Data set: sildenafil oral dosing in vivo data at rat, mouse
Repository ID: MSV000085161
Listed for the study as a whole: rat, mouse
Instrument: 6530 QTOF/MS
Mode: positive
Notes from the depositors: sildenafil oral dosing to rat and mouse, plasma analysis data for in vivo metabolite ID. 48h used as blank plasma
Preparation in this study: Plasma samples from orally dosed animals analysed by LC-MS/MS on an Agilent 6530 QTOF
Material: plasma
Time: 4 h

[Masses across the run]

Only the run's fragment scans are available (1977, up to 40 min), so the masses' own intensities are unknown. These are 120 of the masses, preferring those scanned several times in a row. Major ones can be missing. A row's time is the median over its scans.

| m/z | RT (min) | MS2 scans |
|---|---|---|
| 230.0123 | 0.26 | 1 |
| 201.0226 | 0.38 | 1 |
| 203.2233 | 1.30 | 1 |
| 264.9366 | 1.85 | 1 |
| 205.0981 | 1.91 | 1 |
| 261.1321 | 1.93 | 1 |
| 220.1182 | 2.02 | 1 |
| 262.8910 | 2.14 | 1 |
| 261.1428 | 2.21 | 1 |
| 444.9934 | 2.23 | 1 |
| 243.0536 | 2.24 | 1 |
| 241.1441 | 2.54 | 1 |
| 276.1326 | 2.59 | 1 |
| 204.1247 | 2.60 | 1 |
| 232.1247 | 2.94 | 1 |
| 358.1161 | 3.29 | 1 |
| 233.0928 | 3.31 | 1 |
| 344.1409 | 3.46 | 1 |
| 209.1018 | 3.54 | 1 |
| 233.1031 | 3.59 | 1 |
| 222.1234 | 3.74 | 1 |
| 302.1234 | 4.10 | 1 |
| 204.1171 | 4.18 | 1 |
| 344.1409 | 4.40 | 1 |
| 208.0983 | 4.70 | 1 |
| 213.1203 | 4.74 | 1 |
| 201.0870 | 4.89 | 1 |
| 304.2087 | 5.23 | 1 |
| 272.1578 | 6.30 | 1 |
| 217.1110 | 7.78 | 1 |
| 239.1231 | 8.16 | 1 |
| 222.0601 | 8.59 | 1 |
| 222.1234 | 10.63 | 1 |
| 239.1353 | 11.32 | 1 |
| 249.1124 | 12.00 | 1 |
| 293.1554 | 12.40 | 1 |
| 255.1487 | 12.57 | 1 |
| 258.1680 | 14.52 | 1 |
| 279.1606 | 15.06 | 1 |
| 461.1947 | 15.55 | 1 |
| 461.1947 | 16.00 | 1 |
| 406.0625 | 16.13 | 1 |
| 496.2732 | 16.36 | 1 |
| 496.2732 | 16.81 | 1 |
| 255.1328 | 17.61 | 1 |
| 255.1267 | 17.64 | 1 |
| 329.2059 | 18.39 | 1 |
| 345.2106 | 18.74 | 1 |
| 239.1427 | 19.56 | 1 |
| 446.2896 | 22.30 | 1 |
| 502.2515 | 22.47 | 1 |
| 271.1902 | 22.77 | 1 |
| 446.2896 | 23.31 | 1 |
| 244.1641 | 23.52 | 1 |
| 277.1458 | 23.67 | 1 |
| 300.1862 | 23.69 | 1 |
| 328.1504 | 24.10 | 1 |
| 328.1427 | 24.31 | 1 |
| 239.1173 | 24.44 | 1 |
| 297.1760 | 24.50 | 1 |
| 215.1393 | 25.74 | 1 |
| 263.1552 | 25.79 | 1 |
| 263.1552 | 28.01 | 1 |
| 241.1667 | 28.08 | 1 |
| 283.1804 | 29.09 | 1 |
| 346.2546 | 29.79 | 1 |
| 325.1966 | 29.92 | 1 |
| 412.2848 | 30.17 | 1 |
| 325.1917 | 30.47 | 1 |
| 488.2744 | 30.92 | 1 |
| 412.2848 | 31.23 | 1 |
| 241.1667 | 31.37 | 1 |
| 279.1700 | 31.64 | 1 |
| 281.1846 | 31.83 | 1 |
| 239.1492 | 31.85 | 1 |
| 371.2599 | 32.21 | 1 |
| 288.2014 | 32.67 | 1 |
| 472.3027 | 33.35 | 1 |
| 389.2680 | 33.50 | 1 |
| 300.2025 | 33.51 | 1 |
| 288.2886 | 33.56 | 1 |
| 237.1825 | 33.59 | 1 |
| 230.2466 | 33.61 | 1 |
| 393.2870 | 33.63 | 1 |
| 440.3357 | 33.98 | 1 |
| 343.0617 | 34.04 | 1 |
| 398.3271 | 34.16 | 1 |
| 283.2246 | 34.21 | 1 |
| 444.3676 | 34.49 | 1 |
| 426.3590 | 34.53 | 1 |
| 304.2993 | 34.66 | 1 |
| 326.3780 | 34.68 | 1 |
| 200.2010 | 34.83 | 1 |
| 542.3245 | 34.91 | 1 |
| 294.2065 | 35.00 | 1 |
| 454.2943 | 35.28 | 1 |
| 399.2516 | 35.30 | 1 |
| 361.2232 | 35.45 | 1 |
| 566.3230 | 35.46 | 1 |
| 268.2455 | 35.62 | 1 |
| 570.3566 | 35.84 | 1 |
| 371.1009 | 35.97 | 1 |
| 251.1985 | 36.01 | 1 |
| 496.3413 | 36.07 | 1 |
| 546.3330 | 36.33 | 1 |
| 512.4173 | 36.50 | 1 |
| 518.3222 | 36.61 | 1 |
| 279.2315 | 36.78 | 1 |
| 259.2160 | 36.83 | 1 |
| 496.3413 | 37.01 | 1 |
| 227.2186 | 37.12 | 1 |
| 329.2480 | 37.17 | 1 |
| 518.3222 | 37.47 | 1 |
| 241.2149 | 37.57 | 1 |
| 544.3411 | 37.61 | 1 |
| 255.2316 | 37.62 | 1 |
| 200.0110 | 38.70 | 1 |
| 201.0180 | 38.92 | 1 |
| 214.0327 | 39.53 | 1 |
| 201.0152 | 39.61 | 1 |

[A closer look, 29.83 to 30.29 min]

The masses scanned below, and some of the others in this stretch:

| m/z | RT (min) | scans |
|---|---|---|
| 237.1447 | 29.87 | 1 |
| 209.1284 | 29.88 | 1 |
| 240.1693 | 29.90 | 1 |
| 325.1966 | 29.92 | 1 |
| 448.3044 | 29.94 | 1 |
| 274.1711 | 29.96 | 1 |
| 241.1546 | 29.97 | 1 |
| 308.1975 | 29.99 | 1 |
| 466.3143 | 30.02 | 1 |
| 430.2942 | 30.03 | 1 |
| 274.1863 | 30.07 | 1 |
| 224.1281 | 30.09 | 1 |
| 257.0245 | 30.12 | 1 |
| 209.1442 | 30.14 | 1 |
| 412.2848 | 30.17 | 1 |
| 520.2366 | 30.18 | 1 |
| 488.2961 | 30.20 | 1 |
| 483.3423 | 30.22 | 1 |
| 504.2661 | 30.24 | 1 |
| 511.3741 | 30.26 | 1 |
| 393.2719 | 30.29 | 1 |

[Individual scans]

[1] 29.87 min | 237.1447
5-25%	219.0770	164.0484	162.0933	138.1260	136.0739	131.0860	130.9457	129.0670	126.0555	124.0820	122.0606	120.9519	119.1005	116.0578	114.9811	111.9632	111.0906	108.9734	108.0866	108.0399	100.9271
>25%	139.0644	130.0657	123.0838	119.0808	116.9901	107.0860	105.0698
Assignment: Small ions: 119.0808 C4H11N2O2+. Formula: undetermined. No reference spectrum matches.

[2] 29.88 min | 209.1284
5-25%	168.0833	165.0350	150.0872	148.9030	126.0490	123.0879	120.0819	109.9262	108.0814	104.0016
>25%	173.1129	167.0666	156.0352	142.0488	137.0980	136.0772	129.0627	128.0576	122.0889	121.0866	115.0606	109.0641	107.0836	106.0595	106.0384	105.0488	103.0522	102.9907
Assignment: Small ions: 120.0819 C8H10N+, 108.0814 C7H10N+. Commonly read as 120.0819 (phenylalanine immonium), though other structures fit. Formula: undetermined. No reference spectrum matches.

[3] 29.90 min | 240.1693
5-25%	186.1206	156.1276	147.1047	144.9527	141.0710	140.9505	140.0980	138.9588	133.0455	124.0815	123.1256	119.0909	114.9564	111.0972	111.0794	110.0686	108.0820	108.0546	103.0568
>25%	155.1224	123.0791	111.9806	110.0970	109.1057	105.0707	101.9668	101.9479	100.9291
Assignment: Small ions: 110.0970 C7H12N+. Formula: undetermined. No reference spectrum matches.

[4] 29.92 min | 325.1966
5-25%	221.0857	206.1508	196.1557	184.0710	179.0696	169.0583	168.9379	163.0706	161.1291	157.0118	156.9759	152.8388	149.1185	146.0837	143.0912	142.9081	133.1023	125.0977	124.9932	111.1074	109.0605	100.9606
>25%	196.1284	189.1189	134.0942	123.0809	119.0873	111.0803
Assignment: Small ions: 133.1023 C10H13+. Formula: undetermined. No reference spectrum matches.

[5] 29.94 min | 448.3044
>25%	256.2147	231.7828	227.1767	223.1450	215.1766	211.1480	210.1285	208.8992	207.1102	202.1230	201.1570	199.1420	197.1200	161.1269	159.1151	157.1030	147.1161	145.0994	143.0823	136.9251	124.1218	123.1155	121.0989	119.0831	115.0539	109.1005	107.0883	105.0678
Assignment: Composition C26H42NO5+; not identified further. Some main peaks are unassigned, so the spectrum may be mixed.

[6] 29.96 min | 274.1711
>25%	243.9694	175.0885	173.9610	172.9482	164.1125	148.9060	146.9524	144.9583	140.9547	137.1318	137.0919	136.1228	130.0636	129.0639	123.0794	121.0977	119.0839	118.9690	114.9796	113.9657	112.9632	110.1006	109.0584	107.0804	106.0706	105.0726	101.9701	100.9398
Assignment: Small ions: 107.0804 C3H11N2O2+. Formula: undetermined. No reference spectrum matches.

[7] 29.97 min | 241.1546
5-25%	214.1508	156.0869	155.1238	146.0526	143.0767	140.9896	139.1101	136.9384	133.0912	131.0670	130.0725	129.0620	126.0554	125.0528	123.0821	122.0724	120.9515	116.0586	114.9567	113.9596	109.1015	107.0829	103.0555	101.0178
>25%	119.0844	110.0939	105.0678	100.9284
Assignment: Best ion formula, uncertain: C12H21N2O3+. Some main peaks are unassigned, so the spectrum may be mixed.

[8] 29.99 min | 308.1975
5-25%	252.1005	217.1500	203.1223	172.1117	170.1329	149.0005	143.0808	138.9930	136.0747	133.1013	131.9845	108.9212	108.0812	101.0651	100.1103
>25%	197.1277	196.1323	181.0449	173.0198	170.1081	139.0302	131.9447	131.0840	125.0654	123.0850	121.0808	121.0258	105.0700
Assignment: Small ions: 133.1013 C10H13+, 108.0812 C7H10N+, 105.0700 C8H9+. Formula: undetermined. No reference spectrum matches.

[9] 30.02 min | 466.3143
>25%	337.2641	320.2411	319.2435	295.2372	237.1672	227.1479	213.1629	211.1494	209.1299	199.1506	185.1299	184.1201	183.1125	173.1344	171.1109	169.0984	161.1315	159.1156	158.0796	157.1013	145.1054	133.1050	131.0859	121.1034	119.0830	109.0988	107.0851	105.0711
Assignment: Best ion formula, uncertain: C26H44NO6+. Some main peaks are unassigned, so the spectrum may be mixed.

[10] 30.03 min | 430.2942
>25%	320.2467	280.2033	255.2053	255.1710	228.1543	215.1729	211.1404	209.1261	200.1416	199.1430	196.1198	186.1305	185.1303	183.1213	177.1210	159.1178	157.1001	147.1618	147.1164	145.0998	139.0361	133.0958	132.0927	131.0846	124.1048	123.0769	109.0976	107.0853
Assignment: Composition C26H40NO4+; not identified further. Some main peaks are unassigned, so the spectrum may be mixed.

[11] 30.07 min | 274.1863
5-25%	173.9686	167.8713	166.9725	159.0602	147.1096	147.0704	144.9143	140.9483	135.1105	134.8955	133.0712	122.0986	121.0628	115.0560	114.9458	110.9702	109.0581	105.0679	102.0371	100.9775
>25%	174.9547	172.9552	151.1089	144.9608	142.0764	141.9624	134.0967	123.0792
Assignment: Formula: undetermined. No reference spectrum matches.

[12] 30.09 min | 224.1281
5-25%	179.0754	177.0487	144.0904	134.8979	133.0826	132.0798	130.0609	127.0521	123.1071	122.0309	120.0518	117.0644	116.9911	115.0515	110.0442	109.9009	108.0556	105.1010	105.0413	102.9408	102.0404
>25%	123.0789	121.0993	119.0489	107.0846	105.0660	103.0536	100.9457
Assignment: Composition C12H18NO3+; not identified further. Some main peaks are unassigned, so the spectrum may be mixed.

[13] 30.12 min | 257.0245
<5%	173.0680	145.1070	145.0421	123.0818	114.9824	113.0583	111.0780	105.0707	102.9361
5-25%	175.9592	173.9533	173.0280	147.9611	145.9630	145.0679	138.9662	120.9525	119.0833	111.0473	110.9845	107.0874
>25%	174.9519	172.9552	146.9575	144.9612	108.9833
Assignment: Likely inorganic or metal-containing ion. Estimated probability 0.80.

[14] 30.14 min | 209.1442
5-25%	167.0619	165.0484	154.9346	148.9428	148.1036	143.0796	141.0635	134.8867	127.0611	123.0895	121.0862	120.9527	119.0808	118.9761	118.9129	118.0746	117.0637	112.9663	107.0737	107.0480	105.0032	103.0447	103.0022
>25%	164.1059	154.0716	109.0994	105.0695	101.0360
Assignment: Formula: undetermined. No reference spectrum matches.

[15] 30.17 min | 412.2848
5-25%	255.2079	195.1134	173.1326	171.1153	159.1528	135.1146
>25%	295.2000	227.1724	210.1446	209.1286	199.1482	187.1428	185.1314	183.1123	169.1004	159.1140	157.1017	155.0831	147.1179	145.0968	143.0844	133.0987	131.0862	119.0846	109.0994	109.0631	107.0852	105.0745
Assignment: Best ion formula, uncertain: C26H38NO3+. Some main peaks are unassigned, so the spectrum may be mixed.

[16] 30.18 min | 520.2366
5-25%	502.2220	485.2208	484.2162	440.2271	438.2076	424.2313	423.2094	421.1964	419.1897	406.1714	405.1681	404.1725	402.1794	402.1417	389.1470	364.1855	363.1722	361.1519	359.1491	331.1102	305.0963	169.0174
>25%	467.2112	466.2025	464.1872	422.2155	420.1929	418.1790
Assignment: Losses from the precursor: 2 H2O to 484.2162, 3 H2O to 466.2025. Tentative formulas, best first: C27H38NO7S+, score 0.19. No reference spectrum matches.

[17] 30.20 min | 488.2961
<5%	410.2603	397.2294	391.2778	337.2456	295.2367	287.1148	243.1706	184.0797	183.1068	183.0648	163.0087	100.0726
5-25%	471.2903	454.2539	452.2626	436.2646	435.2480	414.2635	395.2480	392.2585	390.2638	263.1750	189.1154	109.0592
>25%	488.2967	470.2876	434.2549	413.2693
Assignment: Best ion formula, uncertain: C26H43NNaO6+. This scan alone may not settle the call. Estimated probability 0.74.
Fragment ions: 183.0648: C9H11O4+; 189.1154: C12H15NO+•; 243.1706: C15H24NaO+; 287.1148: C14H18NNaO4+•; 436.2646: C22H39NNaO6+ (C4H4 lost); 470.2876: C26H41NNaO5+ (H2O lost); 488.2967: C26H43NNaO6+ precursor
Possible structures for C26H43NO6 [M+Na]+ (probability): glycocholic acid, CC(CCC(=O)NCC(=O)O)C1CCC2C3C(O)CC4CC(O)CCC4(C)C3CC(O)C12C (0.10); CC(CCC(=O)NCC(=O)O)C1CCC2C3CC(O)C4CC(O)CCC4(C)C3CC(O)C12C (0.03); none of these (0.87)

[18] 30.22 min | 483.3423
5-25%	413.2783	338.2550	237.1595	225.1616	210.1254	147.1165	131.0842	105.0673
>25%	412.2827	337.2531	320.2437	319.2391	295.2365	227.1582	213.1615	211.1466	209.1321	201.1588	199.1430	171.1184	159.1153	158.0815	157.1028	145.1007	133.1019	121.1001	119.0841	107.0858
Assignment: Formula only (level 4): C26H43NO6, [M+NH4]+.
Fragment ions: 107.0858: C8H11+; 121.1001: C9H13+; 133.1019: C10H13+; 145.1007: C11H13+; 147.1165: C11H15+; 158.0815: C7H12NO3+; 199.1430: C10H19N2O2+; 201.1588: C10H21N2O2+; 209.1321: C16H17+; 210.1254: C12H18O3+•; 211.1466: C16H19+; 237.1595: C13H21N2O2+; 295.2365: C17H31N2O2+; 319.2391: C19H31N2O2+; 337.2531: C24H33O+; 412.2827: C26H38NO3+; 413.2783: C25H37N2O3+

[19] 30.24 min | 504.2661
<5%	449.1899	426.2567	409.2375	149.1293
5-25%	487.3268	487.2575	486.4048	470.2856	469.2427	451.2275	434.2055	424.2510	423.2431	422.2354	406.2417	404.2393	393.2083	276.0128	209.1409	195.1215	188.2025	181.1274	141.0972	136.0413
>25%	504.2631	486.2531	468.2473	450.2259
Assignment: Losses from the precursor: H2O to 486.2531, 2 H2O to 468.2473. Formula: undetermined. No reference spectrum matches.

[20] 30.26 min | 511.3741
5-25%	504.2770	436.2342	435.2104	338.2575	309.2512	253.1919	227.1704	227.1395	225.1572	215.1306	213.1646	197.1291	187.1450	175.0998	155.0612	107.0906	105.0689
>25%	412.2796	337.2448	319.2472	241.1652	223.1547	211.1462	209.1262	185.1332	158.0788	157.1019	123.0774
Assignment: Best ion formula, uncertain: C28H51N2O6+. Estimated probability 0.58.
Fragment ions: 105.0689: C8H9+; 155.0612: C10H7N2+; 157.1019: C12H13+; 175.0998: C11H13NO+•; 185.1332: C14H17+; 187.1450: C9H19N2O2+; 197.1291: C10H17N2O2+; 213.1646: C16H21+; 215.1306: C14H17NO+•; 223.1547: C10H23O5+; 227.1395: C11H19N2O3+; 253.1919: C14H25N2O2+; 319.2472: C17H35O5+; 338.2575: C19H34N2O3+•; 412.2796: C23H40O6+•
Possible structures for C28H47NO6 [M+NH4]+ (probability): CCOC(=O)CNC(=O)CCC(C)C1CCC2C3C(O)CC4CC(O)CCC4(C)C3CC(O)C12C (0.37); none of these (0.63)

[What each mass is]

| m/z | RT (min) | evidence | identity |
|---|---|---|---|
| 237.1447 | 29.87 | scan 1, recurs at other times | unlabelled (perhaps background, or a peak's tail) |
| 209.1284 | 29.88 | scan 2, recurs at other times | unlabelled (perhaps background, or a peak's tail) |
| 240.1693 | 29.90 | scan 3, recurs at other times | unlabelled (perhaps background, or a peak's tail) |
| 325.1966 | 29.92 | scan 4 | unlabelled |
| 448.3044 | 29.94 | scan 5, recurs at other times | probably C26H42NO5+ (the spectrum may be mixed) (perhaps background, or a peak's tail) |
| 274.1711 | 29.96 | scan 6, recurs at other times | unlabelled (perhaps background, or a peak's tail) |
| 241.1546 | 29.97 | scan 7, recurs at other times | tentatively C12H21N2O3+ (the spectrum may be mixed) (perhaps background, or a peak's tail) |
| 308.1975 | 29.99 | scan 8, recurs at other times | unlabelled (perhaps background, or a peak's tail) |
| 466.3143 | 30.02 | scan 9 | tentatively C26H44NO6+ (the spectrum may be mixed) |
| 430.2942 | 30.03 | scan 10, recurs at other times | probably C26H40NO4+ (the spectrum may be mixed) (perhaps background, or a peak's tail) |
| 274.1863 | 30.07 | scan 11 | unlabelled |
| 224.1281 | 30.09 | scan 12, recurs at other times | probably C12H18NO3+ (the spectrum may be mixed) (perhaps background, or a peak's tail) |
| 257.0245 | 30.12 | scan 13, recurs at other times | probably an inorganic or metal-containing ion (perhaps background, or a peak's tail) |
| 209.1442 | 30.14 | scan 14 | unlabelled |
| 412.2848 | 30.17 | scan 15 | tentatively C26H38NO3+ (the spectrum may be mixed) |
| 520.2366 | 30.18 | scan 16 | unlabelled |
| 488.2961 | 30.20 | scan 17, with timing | probably [M+Na]+ of the molecule that gives 483.3423 (C26H43NO6) |
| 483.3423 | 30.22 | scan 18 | probably C26H43NO6 [M+NH4]+ |
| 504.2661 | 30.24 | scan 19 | unlabelled |
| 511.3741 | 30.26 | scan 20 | tentatively C28H51N2O6+ |
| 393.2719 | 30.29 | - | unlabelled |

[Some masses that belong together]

- At 30.22 min, 2 masses probably come from one molecule, C26H43NO6: 483.3423 [M+NH4]+ and 488.2961 [M+Na]+.